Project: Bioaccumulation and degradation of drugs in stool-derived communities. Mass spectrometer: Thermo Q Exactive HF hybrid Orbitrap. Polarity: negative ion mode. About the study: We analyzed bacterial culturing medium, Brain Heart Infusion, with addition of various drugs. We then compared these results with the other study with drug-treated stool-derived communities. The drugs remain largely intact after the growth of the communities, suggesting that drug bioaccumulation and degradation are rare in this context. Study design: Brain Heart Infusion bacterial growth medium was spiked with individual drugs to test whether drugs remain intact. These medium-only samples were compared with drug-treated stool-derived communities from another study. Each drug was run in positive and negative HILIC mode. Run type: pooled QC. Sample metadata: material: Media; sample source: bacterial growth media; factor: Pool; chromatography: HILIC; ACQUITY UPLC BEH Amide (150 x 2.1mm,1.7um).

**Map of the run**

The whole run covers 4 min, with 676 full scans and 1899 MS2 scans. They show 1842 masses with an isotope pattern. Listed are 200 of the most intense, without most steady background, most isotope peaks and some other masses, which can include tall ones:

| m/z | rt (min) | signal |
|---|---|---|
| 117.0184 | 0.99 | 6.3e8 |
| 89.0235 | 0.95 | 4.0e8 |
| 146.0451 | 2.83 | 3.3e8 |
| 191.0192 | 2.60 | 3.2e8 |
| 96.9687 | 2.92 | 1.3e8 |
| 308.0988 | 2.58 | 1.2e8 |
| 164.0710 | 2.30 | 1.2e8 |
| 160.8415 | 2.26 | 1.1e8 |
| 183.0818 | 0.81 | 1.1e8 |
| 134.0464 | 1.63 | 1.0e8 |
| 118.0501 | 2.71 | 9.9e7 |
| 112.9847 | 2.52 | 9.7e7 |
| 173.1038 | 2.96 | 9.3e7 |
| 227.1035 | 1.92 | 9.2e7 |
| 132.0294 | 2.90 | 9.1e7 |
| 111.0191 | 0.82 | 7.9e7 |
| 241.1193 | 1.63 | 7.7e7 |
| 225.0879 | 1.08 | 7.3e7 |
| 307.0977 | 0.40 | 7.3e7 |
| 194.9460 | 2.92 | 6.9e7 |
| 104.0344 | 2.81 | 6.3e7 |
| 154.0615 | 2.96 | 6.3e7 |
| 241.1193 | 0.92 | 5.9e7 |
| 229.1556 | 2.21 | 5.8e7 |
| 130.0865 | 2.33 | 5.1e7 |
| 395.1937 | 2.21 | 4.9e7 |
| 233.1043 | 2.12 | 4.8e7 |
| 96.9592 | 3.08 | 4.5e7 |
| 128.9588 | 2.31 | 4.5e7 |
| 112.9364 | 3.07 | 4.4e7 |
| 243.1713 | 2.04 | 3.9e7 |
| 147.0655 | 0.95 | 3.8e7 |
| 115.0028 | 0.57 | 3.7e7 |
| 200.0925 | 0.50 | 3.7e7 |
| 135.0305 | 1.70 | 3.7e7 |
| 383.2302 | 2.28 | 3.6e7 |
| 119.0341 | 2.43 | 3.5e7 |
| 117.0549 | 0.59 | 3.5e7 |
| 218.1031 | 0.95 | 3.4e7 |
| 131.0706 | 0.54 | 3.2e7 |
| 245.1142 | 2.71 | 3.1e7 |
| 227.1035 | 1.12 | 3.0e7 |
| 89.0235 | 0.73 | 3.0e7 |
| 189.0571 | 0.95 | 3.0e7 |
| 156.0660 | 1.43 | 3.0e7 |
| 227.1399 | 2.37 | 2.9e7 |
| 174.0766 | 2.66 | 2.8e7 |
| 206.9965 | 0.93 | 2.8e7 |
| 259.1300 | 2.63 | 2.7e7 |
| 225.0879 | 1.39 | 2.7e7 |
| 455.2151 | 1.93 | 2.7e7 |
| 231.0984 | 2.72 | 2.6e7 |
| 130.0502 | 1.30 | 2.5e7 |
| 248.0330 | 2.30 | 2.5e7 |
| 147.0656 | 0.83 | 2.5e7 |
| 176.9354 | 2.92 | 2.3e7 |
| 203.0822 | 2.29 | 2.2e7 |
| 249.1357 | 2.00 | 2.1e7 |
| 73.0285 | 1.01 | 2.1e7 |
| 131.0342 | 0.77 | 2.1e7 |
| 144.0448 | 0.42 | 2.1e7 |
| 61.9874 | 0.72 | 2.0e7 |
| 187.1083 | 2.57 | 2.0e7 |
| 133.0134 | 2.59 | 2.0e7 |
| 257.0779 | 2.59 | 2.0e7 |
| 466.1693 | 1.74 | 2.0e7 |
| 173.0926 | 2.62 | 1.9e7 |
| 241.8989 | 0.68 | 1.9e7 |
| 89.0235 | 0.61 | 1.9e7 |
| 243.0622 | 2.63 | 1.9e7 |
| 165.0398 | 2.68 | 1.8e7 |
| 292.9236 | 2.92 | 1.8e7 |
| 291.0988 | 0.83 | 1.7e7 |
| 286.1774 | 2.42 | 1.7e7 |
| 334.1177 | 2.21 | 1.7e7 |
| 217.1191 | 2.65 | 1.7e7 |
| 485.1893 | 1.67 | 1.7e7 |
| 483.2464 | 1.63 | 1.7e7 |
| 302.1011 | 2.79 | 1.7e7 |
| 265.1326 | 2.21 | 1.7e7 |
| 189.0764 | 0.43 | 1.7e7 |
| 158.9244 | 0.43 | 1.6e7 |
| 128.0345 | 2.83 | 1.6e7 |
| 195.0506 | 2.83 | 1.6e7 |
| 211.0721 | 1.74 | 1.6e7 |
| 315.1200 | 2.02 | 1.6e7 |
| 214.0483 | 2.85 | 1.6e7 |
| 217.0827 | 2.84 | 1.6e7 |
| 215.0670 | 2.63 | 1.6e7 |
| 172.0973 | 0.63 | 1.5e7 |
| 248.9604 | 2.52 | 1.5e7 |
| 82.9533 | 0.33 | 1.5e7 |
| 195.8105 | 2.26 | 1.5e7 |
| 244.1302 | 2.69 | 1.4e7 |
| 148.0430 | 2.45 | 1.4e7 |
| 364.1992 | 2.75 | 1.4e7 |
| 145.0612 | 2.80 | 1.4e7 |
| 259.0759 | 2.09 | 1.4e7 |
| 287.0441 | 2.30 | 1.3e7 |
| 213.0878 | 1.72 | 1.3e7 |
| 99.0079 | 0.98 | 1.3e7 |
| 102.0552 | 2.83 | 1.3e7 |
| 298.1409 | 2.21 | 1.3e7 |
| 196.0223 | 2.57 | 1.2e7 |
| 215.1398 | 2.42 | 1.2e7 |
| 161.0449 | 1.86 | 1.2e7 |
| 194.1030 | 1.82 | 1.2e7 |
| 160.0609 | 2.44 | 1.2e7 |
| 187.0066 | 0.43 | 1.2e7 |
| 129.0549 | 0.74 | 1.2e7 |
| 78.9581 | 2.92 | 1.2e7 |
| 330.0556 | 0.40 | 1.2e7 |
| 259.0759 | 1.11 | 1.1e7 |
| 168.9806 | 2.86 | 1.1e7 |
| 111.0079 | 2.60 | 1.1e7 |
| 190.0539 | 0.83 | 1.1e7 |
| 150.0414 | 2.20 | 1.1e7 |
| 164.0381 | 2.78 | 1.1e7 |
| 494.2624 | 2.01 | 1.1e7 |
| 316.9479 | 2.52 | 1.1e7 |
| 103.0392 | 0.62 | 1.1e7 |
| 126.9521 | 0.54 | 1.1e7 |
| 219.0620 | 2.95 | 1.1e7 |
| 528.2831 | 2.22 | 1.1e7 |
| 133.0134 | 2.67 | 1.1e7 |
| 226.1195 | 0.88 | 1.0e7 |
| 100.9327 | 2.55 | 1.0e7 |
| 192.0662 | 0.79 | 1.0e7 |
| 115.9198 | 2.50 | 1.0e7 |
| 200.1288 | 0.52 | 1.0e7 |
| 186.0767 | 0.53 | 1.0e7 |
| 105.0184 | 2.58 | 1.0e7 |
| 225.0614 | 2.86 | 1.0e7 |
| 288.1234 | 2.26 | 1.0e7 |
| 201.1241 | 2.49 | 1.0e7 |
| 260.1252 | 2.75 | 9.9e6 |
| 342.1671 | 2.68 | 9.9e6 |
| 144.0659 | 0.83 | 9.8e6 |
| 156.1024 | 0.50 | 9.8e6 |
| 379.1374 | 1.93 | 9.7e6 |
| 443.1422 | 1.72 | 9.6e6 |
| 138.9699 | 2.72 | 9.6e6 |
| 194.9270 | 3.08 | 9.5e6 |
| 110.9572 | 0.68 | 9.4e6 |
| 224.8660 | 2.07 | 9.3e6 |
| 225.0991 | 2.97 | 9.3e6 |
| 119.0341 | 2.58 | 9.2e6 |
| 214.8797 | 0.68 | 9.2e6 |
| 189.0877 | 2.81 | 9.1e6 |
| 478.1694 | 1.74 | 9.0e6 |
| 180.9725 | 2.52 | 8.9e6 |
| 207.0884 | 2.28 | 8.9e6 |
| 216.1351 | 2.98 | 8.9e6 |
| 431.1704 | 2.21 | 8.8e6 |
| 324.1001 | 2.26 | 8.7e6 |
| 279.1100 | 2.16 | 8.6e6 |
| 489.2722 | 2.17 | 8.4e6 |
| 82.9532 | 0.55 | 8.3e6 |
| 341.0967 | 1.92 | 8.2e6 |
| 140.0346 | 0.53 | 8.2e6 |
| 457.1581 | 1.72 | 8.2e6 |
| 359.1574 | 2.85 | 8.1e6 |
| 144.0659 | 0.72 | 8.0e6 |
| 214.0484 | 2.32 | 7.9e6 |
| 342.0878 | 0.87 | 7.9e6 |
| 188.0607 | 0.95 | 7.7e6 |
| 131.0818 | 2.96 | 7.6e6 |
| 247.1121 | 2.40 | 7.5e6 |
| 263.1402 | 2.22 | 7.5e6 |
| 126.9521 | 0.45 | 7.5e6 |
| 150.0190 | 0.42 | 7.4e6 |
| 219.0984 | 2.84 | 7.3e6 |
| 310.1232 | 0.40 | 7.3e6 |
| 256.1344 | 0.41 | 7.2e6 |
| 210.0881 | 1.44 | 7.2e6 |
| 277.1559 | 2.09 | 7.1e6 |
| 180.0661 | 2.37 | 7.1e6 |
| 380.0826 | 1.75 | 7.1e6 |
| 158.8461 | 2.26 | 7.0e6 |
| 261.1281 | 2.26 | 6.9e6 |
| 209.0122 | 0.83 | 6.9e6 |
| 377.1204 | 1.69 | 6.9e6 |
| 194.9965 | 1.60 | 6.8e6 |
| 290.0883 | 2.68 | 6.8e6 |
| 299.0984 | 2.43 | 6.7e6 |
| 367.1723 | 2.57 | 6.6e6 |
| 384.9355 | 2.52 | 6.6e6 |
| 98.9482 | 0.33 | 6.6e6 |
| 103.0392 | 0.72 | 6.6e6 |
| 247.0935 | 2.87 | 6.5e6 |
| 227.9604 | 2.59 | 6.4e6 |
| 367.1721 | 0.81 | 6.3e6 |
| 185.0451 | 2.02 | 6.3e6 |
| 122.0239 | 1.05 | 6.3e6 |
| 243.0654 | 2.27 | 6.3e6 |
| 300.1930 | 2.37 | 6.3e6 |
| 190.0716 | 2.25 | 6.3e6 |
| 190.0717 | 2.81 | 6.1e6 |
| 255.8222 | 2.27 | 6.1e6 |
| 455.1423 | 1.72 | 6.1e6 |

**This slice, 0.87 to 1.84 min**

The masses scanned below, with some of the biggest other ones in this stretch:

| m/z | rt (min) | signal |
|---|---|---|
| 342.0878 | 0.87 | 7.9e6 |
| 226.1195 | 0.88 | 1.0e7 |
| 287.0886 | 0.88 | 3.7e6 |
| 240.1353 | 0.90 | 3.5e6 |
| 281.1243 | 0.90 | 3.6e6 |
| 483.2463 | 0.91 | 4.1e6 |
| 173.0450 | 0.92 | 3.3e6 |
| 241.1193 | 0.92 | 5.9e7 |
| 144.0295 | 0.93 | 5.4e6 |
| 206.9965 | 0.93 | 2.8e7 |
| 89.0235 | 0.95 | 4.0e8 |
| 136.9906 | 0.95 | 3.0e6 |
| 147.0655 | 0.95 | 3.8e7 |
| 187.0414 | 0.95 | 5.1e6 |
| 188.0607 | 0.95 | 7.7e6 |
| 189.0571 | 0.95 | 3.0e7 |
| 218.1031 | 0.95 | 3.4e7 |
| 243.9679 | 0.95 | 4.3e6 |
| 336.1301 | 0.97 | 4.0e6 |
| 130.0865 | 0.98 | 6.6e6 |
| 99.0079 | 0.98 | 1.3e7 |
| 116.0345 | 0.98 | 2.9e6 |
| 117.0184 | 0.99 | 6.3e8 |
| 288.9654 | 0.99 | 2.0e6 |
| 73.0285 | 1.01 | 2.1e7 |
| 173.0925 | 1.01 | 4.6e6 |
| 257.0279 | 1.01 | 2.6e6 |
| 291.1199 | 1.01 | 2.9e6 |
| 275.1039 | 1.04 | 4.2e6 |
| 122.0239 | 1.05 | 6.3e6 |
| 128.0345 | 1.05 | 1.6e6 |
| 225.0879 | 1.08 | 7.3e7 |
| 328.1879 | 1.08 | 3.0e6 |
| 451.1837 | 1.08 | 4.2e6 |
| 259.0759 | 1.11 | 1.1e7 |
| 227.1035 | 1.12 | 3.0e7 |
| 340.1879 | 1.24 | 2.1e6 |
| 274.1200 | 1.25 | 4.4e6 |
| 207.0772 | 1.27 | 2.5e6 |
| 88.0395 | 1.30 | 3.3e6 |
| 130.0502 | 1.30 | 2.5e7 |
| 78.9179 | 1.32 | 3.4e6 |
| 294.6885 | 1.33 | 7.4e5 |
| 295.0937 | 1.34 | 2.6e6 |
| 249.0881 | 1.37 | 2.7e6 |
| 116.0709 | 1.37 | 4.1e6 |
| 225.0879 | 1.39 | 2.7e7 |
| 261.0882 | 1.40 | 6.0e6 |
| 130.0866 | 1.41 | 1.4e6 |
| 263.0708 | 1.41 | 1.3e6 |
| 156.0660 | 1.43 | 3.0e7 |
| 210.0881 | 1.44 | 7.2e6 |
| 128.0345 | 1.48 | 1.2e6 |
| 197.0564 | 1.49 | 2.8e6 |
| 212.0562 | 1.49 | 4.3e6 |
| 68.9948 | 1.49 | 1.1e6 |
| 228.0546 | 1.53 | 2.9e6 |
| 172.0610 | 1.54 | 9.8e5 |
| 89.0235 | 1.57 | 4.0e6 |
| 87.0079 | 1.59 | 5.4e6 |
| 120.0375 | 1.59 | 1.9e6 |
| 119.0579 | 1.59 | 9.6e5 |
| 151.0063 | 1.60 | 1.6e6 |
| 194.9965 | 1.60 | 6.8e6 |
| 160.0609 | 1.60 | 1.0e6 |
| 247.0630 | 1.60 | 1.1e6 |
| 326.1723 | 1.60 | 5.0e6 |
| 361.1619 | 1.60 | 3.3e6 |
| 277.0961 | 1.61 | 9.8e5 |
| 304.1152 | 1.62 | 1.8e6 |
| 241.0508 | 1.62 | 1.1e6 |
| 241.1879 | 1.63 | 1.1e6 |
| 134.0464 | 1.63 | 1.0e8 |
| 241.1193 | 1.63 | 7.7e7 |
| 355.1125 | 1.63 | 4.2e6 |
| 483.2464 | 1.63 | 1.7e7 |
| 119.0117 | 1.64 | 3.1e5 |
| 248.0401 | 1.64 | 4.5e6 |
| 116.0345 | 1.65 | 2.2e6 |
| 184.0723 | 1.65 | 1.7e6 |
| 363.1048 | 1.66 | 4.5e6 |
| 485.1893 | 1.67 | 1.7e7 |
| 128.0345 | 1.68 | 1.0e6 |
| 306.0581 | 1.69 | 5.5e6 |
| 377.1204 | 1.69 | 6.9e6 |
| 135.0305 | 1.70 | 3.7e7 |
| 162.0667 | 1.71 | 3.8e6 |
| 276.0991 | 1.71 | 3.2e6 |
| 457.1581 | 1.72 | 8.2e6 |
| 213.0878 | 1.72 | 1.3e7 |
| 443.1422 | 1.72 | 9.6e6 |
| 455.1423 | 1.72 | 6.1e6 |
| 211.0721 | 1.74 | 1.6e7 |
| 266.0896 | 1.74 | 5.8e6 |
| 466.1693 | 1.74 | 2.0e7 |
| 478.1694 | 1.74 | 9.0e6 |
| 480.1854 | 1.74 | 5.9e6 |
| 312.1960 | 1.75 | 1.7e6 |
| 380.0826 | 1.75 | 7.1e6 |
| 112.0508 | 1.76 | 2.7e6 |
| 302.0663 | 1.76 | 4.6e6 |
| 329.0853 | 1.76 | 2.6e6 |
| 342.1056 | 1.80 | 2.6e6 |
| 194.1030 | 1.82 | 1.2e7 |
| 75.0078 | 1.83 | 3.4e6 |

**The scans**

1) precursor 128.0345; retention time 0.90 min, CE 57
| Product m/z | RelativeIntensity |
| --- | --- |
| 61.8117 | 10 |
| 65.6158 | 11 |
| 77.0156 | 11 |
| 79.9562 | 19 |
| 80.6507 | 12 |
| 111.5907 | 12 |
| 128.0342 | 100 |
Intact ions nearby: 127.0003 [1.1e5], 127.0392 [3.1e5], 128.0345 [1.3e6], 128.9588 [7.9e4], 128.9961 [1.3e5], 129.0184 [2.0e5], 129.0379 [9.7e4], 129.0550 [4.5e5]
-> Ion formula C5H6NO3-; adduct and structure open. A better scan would help confirm this.

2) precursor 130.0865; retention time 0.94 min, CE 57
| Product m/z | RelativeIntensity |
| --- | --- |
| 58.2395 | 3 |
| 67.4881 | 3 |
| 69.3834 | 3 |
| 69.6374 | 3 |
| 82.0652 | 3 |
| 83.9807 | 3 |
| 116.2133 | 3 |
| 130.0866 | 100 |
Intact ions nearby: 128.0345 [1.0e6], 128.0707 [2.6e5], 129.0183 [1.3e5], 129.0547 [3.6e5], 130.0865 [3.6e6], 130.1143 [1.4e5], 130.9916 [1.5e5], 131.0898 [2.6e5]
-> Ion formula probably C6H12NO2-. A better scan would help confirm this.

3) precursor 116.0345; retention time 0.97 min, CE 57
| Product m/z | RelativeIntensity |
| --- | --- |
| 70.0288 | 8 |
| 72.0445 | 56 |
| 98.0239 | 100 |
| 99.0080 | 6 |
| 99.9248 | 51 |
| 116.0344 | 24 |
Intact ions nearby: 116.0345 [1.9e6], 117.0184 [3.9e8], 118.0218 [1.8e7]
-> Neutral losses: H2O to 98.0239, CO2 to 72.0445. Low-mass fragments fit 99.0080 C4H3O3-, 98.0239 C4H4NO2-, 72.0445 C3H6NO-, 70.0288 C3H4NO-.

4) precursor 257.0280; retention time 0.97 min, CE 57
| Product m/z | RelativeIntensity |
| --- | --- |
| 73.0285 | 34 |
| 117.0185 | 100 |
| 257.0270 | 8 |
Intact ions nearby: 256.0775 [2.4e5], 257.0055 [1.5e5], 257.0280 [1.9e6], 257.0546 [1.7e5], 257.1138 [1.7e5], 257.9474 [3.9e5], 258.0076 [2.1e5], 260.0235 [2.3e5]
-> Ion formula probably C10H9O8-. A better scan would help confirm this. Estimated probability 0.66.
Assigned peaks:
  m/z 73.0285 C3H5O2-
  m/z 117.0185 C4H5O4-
  m/z 257.0270 precursor

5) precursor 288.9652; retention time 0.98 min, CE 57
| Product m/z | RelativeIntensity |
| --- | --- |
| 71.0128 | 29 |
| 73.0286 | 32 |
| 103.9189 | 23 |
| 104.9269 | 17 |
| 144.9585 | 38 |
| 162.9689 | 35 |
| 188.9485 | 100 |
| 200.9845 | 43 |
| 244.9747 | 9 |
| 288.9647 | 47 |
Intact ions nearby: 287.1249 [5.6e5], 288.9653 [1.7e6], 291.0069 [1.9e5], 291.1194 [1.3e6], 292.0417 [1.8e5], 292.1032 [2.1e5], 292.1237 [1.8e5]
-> Likely inorganic or metal-containing ion. Estimated probability 0.80.

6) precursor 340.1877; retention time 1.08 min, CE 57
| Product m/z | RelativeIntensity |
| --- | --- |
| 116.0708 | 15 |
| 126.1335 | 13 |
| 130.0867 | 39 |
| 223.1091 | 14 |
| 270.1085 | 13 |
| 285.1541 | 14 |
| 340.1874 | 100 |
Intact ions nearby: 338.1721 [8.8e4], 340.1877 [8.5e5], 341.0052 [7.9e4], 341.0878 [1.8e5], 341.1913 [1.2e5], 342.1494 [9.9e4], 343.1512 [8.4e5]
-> C16H26N3O5-; most likely C16H27N3O5 as [M-H]-. No structure assigned. A better scan would help confirm this. Estimated probability 0.88.
Assigned peaks:
  m/z 116.0708 C5H10NO2-
  m/z 130.0867 C6H12NO2-
  m/z 223.1091 C11H15N2O3-
  m/z 270.1085 C11H16N3O5- (loss of C5H10)
  m/z 340.1874 precursor
Ranked candidates for C16H27N3O5 [M-H]-:
  0.10 CCC(C)C(NC(=O)C1CCC(=O)N1)C(=O)NC(C(=O)O)C(C)C (in silico)
  0.03 CC(C)CC(NC(=O)C1CCC(=O)N1)C(=O)NC(C(=O)O)C(C)C (in silico)
  0.87 none of these

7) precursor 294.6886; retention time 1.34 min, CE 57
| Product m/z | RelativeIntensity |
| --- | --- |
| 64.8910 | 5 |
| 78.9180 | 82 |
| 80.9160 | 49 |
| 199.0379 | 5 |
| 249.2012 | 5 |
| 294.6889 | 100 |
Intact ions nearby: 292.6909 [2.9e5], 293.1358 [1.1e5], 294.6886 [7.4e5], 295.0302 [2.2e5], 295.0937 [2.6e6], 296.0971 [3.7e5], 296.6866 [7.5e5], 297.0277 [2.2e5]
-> Likely inorganic or metal-containing ion. Estimated probability 0.65. The spectrum may be mixed.

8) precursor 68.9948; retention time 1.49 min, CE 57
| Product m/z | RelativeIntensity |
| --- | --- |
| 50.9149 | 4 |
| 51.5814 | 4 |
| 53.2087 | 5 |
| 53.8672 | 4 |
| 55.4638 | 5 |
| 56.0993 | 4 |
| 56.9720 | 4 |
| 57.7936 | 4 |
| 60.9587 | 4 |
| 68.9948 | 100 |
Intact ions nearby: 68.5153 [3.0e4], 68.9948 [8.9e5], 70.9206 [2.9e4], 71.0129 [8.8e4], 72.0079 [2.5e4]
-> Likely inorganic or metal-containing ion. Estimated probability 0.65.

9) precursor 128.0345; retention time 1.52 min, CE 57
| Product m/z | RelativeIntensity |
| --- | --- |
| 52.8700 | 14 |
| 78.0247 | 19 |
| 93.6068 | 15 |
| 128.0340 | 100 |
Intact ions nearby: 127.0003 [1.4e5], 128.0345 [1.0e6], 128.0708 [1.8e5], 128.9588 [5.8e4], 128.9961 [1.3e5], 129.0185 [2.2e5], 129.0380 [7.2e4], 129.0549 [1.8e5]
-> Ion formula C5H6NO3-; adduct and structure open. A better scan would help confirm this.

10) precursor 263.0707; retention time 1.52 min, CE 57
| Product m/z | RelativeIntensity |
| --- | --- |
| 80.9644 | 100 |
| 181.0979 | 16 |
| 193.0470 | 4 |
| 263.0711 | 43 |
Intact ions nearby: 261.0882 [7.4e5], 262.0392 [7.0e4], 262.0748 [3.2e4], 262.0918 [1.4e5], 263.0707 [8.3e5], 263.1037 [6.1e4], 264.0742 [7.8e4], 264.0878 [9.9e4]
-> Ion formula probably C9H15N2O5S-. Estimated probability 0.52.
Assigned peaks:
  m/z 80.9644 HO3S-
  m/z 181.0979 C9H13N2O2- (loss of H2O3S)
  m/z 263.0711 precursor

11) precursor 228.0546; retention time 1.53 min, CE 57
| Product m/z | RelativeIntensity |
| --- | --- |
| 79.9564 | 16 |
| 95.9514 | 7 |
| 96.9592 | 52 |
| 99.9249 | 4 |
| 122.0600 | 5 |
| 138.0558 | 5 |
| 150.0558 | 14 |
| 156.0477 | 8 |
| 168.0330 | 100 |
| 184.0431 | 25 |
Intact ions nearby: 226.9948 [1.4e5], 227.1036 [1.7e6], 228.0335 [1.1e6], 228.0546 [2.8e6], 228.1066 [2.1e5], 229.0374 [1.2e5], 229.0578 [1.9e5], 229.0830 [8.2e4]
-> C6H14NO6S-; most likely C4H11NO4S as [M+CH3COO]-. No structure assigned. Estimated probability 0.74. Class: Organic sulfuric acids and derivatives.
Assigned peaks:
  m/z 96.9592 HO4S-
  m/z 168.0330 C4H10NO4S- (loss of C2H4O2)
Ranked candidates for C4H11NO4S [M+CH3COO]-:
  0.10 [2-(dimethylamino)ethoxy]sulfonic acid, CN(C)CCOS(=O)(=O)O
  0.04 (2-amino-2-methylpropyl) hydrogen sulfate, CC(C)(N)COS(=O)(=O)O
  0.03 2-(ethylamino)ethyl hydrogen sulfate, CCNCCOS(=O)(=O)O
  0.83 none of these

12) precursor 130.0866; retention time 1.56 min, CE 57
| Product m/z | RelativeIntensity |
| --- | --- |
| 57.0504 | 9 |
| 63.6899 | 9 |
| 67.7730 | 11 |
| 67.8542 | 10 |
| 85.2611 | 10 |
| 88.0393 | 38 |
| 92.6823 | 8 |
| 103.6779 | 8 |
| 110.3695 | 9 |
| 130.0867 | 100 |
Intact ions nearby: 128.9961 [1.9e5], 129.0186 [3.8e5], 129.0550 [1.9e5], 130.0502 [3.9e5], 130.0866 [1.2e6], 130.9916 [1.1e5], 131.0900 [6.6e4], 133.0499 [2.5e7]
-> Ion formula C6H12NO2-; adduct and structure open. A better scan would help confirm this.

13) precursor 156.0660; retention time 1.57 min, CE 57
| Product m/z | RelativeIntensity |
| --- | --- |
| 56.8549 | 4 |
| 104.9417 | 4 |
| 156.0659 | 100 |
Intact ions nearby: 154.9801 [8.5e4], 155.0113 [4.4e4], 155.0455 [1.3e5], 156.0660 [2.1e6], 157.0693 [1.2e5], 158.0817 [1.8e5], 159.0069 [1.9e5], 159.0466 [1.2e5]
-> Ion formula probably C7H10NO3-. A better scan would help confirm this.

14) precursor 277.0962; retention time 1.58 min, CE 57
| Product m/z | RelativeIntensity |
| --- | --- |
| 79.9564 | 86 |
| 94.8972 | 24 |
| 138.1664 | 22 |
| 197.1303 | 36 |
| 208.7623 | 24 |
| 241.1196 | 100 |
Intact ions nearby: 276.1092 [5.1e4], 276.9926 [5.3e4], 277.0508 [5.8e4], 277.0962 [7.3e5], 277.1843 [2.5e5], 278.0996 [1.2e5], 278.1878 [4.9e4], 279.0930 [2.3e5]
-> Ion formula C11H18ClN2O4-; adduct and structure open. This ion alone may not settle the call.

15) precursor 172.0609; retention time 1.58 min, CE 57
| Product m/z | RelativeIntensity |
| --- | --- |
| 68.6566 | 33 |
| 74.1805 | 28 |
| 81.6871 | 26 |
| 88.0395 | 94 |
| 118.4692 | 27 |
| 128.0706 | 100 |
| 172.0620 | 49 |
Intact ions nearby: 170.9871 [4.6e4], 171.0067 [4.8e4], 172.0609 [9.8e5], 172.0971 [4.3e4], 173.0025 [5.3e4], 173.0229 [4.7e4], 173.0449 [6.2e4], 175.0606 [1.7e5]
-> C7H10NO4-; most likely C7H11NO4 as [M-H]-. No structure assigned. Estimated probability 0.94.
Assigned peaks:
  m/z 88.0395 C3H6NO2- (loss of C4H4O2)
  m/z 128.0706 C6H10NO2- (loss of CO2)
  m/z 172.0620 precursor

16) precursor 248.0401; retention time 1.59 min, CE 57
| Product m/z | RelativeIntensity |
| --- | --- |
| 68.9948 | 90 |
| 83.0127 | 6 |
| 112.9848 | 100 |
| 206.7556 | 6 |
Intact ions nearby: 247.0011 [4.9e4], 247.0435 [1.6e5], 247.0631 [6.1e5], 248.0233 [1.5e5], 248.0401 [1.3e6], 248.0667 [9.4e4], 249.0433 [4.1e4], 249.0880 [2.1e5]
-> [M+CF3COO]- of C5H5N5; best candidate, uncertain: Adenine, Nc1nc[nH]c2ncnc1-2. This ion alone may not settle the call. Estimated probability 0.61.
Assigned peaks:
  m/z 68.9948 CF3-
  m/z 83.0127 C4H3O2-
  m/z 112.9848 C2F3O2-

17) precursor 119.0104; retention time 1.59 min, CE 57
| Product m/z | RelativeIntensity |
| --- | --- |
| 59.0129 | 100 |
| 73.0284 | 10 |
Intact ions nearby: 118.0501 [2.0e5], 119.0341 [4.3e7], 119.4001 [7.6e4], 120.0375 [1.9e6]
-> Ion formula probably C2H3N2O4-. A better scan would help confirm this. The spectrum may be mixed.

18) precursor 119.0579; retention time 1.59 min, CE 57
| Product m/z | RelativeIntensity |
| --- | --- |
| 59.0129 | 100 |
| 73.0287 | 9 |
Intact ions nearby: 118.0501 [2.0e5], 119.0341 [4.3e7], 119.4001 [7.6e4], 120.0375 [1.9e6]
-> Low-mass fragments fit 73.0287 C3H5O2-, 59.0129 C2H3O2-. The spectrum may be mixed.

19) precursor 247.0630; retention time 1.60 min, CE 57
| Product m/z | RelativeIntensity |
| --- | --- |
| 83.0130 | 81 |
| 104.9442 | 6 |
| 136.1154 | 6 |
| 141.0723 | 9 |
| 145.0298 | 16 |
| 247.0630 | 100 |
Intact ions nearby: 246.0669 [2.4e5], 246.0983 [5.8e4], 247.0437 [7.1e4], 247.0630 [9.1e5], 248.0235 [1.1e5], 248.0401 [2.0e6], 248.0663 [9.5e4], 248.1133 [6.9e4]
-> Candidate ion formulas, none certain: C10H15O5S-, score 0.36. Low-mass fragments fit 83.0130 C4H3O2-.

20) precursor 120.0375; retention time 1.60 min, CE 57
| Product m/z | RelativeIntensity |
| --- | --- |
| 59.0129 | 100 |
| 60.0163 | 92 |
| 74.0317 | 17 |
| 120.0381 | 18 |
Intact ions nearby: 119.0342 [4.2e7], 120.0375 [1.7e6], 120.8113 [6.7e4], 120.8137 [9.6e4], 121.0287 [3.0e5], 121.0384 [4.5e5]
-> Ion formula probably C4H7O4-. What was isolated is the M+1 isotope of that ion.

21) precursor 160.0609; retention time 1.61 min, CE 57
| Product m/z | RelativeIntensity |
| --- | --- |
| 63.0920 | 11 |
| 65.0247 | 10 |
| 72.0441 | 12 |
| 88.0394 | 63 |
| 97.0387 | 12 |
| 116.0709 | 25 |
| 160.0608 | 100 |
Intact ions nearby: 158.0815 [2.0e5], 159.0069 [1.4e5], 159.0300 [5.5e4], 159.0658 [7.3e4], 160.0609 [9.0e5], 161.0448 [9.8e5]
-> [M-H]- of C6H11NO4, probably 2-(2-hydroxypropanoylamino)propanoic acid, CC(O)C(=O)NC(C)C(=O)O. Estimated probability 0.71. Class: Carboxylic acids and derivatives.
Assigned peaks:
  m/z 65.0247 CH5O3- (loss of C5H5NO)
  m/z 72.0441 C3H6NO- (loss of C3H4O3)
  m/z 88.0394 C3H6NO2- (loss of C3H4O2)
  m/z 116.0709 C5H10NO2- (loss of CO2)
  m/z 160.0608 precursor
Ranked candidates for C6H11NO4 [M-H]-:
  0.71 2-(2-hydroxypropanoylamino)propanoic acid, CC(O)C(=O)NC(C)C(=O)O
  0.29 none of these

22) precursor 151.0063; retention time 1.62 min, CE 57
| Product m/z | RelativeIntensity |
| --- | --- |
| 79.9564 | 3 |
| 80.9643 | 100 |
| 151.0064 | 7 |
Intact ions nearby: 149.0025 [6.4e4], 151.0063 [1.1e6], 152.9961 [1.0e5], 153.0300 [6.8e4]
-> C4H7O4S-; most likely C4H8O4S as [M-H]-. No structure assigned. Estimated probability 0.82.
Assigned peaks:
  m/z 80.9643 HO3S- (loss of C4H6O)
  m/z 151.0064 precursor
Ranked candidates for C4H8O4S [M-H]-:
  0.08 3-oxobutane-1-sulfonic acid, CC(=O)CCS(=O)(=O)O
  0.04 1-hydroxybut-2-ene-1-sulfonic acid, CC=CC(O)S(=O)(=O)O
  0.03 4-hydroxybut-3-ene-1-sulfonic acid, O=S(=O)(O)CCC=CO
  0.85 none of these

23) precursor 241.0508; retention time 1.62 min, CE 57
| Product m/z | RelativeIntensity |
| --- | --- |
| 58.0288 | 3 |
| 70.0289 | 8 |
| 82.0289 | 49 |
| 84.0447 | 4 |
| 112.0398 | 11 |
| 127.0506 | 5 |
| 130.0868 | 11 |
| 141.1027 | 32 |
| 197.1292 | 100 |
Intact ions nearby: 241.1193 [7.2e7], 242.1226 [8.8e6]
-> Low-mass fragments fit 112.0398 C5H6NO2-, 70.0289 C3H4NO-. The spectrum may be mixed.

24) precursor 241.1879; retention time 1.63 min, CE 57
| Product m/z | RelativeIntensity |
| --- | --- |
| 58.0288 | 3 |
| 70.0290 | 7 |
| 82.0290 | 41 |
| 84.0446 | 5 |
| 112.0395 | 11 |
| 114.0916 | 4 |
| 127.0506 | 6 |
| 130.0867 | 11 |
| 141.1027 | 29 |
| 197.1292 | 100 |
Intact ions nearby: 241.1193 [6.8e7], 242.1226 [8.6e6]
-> Not annotated. The spectrum may be mixed.

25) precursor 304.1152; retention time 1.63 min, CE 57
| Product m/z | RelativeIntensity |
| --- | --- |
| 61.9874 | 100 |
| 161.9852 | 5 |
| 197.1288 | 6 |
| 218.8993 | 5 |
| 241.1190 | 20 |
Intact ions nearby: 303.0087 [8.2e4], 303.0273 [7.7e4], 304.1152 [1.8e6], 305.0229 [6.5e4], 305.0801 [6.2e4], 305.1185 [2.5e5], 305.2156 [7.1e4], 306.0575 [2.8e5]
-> Elutes with scan 14, and together they fit one molecule, C11H18N2O4, as [M+Cl]- there and [M+NO3]- here. The ion is then C11H18N3O7-.
Assigned peaks:
  m/z 197.1288 C10H17N2O2-

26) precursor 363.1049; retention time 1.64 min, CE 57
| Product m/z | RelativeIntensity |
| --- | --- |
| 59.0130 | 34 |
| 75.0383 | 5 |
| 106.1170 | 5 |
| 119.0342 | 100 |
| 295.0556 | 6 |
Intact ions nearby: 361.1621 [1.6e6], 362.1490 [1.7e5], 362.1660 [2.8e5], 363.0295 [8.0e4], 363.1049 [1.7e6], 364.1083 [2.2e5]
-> Candidate ion formulas, none certain: C11H24O11P-, score 0.51; C13H19N2O10-, score 0.25. Assuming C11H24O11P-: peaks explained: 295.0556 C10H16O8P-, 119.0342 C4H7O4-, 59.0130 C2H3O2-.

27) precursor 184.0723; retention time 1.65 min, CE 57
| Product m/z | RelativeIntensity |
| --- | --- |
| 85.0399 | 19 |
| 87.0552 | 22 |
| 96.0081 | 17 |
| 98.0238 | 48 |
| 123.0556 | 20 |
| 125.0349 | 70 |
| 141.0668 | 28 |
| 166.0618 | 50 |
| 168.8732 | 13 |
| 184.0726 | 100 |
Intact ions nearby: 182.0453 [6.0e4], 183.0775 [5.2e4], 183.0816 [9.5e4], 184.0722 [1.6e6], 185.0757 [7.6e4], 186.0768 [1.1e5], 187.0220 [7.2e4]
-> [M-H]- of C7H11N3O3; a weak lead is 2-(5-methyl-3,6-dioxopiperazin-2-yl)acetamide, CC1NC(=O)C(CC(N)=O)NC1=O or something close to it. Estimated probability 0.67.
Assigned peaks:
  m/z 85.0399 C3H5N2O- (loss of C4H5NO2)
  m/z 87.0552 C3H7N2O- (loss of C4H3NO2)
  m/z 96.0081 C4H2NO2- (loss of C3H8N2O)
  m/z 98.0238 C4H4NO2- (loss of C3H6N2O)
  m/z 123.0556 C6H7N2O- (loss of CH3NO2)
  m/z 125.0349 C5H5N2O2- (loss of C2H5NO)
  m/z 141.0668 C6H9N2O2- (loss of HNCO)
  m/z 166.0618 C7H8N3O2- (loss of H2O)
  m/z 184.0726 precursor

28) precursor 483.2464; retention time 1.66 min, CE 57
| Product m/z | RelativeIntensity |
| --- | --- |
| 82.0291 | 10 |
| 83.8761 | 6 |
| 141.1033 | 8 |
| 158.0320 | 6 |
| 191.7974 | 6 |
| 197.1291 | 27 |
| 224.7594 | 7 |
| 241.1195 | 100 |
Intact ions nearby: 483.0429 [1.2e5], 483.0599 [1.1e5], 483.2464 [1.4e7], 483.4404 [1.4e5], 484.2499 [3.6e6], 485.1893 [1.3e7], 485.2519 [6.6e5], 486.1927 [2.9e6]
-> Elutes with scan 14, and the two masses fit one molecule, C11H18N2O4, as [M+Cl]- there and [2M-H]- here. That would make the ion C22H35N4O8-.
Assigned peaks:
  m/z 82.0291 C4H4NO-
  m/z 141.1033 C7H13N2O-
  m/z 197.1291 C10H17N2O2-
  m/z 241.1195 C11H17N2O4-

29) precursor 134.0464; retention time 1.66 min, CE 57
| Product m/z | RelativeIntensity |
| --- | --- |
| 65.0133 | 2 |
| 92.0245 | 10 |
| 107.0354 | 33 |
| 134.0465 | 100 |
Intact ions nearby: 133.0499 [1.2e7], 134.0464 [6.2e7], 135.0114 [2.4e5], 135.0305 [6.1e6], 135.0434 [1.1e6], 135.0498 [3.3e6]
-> Appears at about the same time as scan 16, and the two masses fit one molecule, C5H5N5, as [M+CF3COO]- there and [M-H]- here. [M-H]- of C5H5N5; best candidate, uncertain: Adenine, Nc1nc[nH]c2ncnc1-2. A better scan would help confirm this. Estimated probability 0.61.
Assigned peaks:
  m/z 65.0133 C3HN2- (loss of C2H3N3)
  m/z 92.0245 C4H2N3- (loss of CH2N2)
  m/z 107.0354 C4H3N4- (loss of HCN)
  m/z 134.0465 precursor
Ranked candidates for C5H5N5 [M-H]-:
  0.61 Adenine, Nc1nc[nH]c2ncnc1-2
  0.39 none of these

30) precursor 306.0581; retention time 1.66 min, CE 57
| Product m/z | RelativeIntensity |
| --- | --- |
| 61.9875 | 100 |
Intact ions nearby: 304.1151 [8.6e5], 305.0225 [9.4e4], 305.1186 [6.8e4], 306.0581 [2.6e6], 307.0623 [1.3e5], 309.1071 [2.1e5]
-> Likely inorganic or metal-containing ion. Estimated probability 0.65.

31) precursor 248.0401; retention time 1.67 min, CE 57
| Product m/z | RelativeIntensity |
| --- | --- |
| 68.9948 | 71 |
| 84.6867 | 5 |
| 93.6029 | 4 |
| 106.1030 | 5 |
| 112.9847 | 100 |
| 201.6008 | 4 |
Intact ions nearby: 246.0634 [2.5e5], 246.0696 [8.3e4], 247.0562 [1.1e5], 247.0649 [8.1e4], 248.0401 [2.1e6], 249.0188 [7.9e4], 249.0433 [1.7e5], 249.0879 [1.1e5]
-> [M+CF3COO]- of C5H5N5, probably Adenine, Nc1nc[nH]c2ncnc1-2. This ion alone may not settle the call. Estimated probability 0.88.
Assigned peaks:
  m/z 68.9948 CF3-
  m/z 112.9847 C2F3O2-

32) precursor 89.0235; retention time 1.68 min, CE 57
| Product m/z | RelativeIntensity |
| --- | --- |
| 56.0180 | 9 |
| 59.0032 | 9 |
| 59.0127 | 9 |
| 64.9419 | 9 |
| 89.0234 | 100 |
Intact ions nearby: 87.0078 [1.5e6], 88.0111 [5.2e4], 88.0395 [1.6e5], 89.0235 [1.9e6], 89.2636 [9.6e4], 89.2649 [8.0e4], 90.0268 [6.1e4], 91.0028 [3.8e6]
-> Ion formula C3H5O3-; adduct and structure open. A better scan would help confirm this.

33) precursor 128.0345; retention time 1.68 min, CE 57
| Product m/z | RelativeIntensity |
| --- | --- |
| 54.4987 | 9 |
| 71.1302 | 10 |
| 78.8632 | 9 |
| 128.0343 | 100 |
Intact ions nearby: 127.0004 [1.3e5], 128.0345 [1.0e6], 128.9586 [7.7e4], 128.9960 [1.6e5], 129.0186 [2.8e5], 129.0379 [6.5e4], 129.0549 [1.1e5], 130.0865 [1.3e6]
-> Ion formula probably C5H6NO3-. A better scan would help confirm this.

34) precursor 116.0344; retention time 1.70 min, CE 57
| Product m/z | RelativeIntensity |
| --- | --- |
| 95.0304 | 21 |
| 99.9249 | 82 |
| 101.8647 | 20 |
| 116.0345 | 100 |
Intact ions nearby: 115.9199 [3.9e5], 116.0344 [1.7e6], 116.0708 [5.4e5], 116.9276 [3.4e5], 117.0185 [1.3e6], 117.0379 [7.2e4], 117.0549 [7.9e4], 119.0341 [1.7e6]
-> Ion formula probably C4H6NO3-.

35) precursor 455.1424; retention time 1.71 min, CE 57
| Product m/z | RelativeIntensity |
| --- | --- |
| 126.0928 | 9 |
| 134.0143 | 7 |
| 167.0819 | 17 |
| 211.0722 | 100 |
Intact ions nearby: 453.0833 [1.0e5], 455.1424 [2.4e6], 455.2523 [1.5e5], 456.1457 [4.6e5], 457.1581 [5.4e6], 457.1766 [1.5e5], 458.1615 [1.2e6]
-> Ion formula probably C27H23N2O3S-. Some main peaks are unassigned, so the spectrum may be mixed.

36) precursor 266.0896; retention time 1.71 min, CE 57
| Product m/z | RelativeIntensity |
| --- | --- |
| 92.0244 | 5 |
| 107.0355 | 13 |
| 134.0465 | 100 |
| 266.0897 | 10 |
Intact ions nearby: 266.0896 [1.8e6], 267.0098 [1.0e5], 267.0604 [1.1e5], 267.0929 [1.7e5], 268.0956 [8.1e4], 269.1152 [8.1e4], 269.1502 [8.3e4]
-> [M-H]- of C10H13N5O4, probably Adenosine, Nc1ncnc2c1ncn2C1OC(CO)C(O)C1O. Estimated probability 0.78.
Assigned peaks:
  m/z 92.0244 C4H2N3-
  m/z 134.0465 C5H4N5- deprotonated adenine
  m/z 266.0897 precursor
Ranked candidates for C10H13N5O4 [M-H]-:
  0.78 Adenosine, Nc1ncnc2c1ncn2C1OC(CO)C(O)C1O
  0.22 none of these

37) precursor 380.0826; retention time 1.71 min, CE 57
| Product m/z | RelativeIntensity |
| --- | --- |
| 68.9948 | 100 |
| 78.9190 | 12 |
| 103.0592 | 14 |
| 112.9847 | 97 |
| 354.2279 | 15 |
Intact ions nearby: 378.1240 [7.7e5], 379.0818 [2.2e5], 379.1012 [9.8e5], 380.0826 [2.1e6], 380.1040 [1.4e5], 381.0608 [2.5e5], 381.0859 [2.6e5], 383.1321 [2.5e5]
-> Comes out with scan 36, and together they fit one molecule, C10H13N5O4, as [M-H]- there and [M+CF3COO]- here. [M+CF3COO]- of C10H13N5O4, probably Adenosine, Nc1ncnc2c1ncn2C1OC(CO)C(O)C1O. This ion alone may not settle the call. Estimated probability 0.73.
Assigned peaks:
  m/z 68.9948 CF3-
  m/z 112.9847 C2F3O2-

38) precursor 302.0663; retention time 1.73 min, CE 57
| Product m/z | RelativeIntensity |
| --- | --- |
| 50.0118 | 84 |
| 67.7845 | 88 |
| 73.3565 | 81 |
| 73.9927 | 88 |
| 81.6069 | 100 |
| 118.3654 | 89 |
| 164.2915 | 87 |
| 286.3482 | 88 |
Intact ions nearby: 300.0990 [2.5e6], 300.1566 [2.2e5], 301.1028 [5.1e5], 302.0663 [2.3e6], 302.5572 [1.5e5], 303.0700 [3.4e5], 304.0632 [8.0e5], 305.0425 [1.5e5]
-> Appears at about the same time as scan 36, and the two masses fit one molecule, C10H13N5O4, as [M-H]- there and [M+Cl]- here. The ion is then C10H13ClN5O4-.

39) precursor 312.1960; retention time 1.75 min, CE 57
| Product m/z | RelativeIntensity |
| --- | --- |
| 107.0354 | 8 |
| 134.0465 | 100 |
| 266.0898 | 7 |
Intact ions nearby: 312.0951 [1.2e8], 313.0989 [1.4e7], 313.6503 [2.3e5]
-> Candidate ion formulas, none certain: C12H30N3O4S-, score 0.28. The spectrum may be mixed.

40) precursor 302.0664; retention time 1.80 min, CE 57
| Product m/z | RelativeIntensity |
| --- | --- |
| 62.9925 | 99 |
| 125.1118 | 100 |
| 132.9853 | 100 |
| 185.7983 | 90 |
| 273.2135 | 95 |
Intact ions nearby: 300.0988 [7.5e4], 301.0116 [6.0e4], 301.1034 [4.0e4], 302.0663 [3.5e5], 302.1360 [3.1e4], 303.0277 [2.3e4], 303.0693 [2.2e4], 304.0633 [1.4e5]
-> Appears at about the same time as scan 36, and the two masses fit one molecule, C10H13N5O4, as [M-H]- there and [M+Cl]- here. That would make the ion C10H13ClN5O4-.

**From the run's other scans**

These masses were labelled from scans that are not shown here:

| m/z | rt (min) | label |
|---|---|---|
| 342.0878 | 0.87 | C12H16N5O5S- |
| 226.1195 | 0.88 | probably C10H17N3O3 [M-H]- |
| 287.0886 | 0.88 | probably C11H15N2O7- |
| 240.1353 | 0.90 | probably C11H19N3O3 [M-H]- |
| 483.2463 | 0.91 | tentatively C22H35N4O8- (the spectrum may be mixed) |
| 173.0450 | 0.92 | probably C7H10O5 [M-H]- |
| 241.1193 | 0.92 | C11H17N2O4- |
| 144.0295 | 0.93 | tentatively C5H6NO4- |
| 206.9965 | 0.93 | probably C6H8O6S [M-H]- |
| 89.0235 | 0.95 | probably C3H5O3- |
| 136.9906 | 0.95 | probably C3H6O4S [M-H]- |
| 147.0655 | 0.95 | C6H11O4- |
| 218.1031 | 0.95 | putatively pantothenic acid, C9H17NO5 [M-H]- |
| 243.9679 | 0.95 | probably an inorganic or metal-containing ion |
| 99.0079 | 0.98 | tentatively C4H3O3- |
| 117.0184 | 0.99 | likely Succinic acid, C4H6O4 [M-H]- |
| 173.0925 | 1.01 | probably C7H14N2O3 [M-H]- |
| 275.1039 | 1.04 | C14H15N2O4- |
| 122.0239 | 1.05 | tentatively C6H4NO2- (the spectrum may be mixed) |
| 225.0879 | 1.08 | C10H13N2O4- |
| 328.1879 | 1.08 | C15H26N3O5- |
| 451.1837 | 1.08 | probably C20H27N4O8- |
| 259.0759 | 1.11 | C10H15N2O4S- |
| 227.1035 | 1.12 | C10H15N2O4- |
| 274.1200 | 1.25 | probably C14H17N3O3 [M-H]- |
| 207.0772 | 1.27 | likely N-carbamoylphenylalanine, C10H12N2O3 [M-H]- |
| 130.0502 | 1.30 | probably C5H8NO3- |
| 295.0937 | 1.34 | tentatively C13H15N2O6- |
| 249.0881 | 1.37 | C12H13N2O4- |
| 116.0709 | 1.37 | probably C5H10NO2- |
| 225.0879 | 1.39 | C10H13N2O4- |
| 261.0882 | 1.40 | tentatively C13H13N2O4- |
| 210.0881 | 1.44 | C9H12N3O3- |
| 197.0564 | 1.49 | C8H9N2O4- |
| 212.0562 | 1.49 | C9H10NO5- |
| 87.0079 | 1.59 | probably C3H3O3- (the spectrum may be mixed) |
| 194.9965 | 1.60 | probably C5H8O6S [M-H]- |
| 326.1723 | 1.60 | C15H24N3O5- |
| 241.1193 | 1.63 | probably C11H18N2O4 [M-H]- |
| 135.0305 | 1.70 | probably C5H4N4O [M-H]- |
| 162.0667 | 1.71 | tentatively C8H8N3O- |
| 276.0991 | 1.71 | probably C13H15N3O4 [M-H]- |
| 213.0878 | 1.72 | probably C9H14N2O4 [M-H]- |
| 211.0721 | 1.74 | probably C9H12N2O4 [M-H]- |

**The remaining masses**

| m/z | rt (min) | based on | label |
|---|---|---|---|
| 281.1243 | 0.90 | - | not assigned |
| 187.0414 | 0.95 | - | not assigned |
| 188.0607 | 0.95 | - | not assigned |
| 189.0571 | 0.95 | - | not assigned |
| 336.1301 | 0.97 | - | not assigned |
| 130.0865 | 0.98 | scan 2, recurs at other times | tentatively C6H12NO2- (perhaps background, or a peak's tail) |
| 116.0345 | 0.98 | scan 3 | not assigned |
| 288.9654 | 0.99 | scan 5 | probably an inorganic or metal-containing ion |
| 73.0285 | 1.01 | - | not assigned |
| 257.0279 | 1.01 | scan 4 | tentatively C10H9O8- |
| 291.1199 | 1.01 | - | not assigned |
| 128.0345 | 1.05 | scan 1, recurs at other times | probably C5H6NO3- (perhaps background, or a peak's tail) |
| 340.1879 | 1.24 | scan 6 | probably C16H27N3O5 [M-H]- |
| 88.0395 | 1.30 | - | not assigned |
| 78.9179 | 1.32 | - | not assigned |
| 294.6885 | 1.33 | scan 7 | probably an inorganic or metal-containing ion |
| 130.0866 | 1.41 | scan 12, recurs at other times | probably C6H12NO2- (perhaps background, or a peak's tail) |
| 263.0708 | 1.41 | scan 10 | tentatively C9H15N2O5S- |
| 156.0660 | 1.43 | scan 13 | tentatively C7H10NO3- |
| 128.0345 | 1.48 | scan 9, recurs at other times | probably C5H6NO3- (perhaps background, or a peak's tail) |
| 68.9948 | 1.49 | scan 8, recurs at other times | probably an inorganic or metal-containing ion (perhaps background, or a peak's tail) |
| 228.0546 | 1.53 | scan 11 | probably C4H11NO4S [M+CH3COO]- |
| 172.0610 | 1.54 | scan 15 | probably C7H11NO4 [M-H]- |
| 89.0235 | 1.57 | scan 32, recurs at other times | probably C3H5O3- (perhaps background, or a peak's tail) |
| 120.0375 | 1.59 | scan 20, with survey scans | probably an isotope peak of 119.0341 |
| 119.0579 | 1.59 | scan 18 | not assigned |
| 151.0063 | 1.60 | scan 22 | probably C4H8O4S [M-H]- |
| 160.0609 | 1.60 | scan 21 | likely 2-(2-hydroxypropanoylamino)propanoic acid, C6H11NO4 [M-H]- |
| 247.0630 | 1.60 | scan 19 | not assigned |
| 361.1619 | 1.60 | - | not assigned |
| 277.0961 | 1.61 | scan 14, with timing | probably [M+Cl]- of the molecule that gives 241.1193 (C11H18N2O4) |
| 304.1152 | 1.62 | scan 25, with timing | probably [M+NO3]- of the molecule that gives 241.1193 (C11H18N2O4) |
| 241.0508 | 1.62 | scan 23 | not assigned |
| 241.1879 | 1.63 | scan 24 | not assigned |
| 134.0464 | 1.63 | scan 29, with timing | probably [M-H]- of the molecule that gives 248.0401 (likely Adenine) |
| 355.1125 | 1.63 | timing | probably [M+CF3COO]- of the molecule that gives 241.1193 (C11H18N2O4) |
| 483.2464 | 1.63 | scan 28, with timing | probably [2M-H]- of the molecule that gives 241.1193 (C11H18N2O4) |
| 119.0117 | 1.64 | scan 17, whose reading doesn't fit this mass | not assigned |
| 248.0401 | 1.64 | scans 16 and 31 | likely Adenine, C5H5N5 [M+CF3COO]- |
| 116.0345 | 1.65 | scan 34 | tentatively C4H6NO3- |
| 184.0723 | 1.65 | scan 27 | tentatively 2-(5-methyl-3,6-dioxopiperazin-2-yl)acetamide or an isomer, C7H11N3O3 [M-H]- |
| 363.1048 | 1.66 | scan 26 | not assigned |
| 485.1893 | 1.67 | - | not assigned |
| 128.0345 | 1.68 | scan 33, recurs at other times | tentatively C5H6NO3- (perhaps background, or a peak's tail) |
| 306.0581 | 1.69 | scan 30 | probably an inorganic or metal-containing ion |
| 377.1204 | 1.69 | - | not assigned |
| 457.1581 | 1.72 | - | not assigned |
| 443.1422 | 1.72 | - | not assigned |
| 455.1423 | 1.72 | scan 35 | tentatively C27H23N2O3S- (the spectrum may be mixed) |
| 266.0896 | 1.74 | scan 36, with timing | probably [M-H]- of the molecule that gives 380.0826 (likely Adenosine) |
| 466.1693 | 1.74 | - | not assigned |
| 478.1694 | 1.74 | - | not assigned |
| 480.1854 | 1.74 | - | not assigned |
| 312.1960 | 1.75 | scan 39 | not assigned |
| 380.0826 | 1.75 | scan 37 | likely Adenosine, C10H13N5O4 [M+CF3COO]- |
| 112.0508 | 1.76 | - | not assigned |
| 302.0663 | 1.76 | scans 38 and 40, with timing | probably [M+Cl]- of the molecule that gives 380.0826 (likely Adenosine) |
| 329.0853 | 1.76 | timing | probably [M+NO3]- of the molecule that gives 380.0826 (likely Adenosine) |
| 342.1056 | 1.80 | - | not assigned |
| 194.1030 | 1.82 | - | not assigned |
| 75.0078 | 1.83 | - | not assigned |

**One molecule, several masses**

- At 1.63 min, 5 masses probably come from one molecule, C11H18N2O4: 241.1193 [M-H]-, 277.0961 [M+Cl]-, 304.1152 [M+NO3]-, 355.1125 [M+CF3COO]- and 483.2464 [2M-H]-.
- At 1.64 min, 2 masses probably come from one molecule, likely Adenine (C5H5N5): 248.0401 [M+CF3COO]- and 134.0464 [M-H]-.
- At 1.75 min, 4 masses probably come from one molecule, likely Adenosine (C10H13N5O4): 380.0826 [M+CF3COO]-, 266.0896 [M-H]-, 302.0663 [M+Cl]- and 329.0853 [M+NO3]-.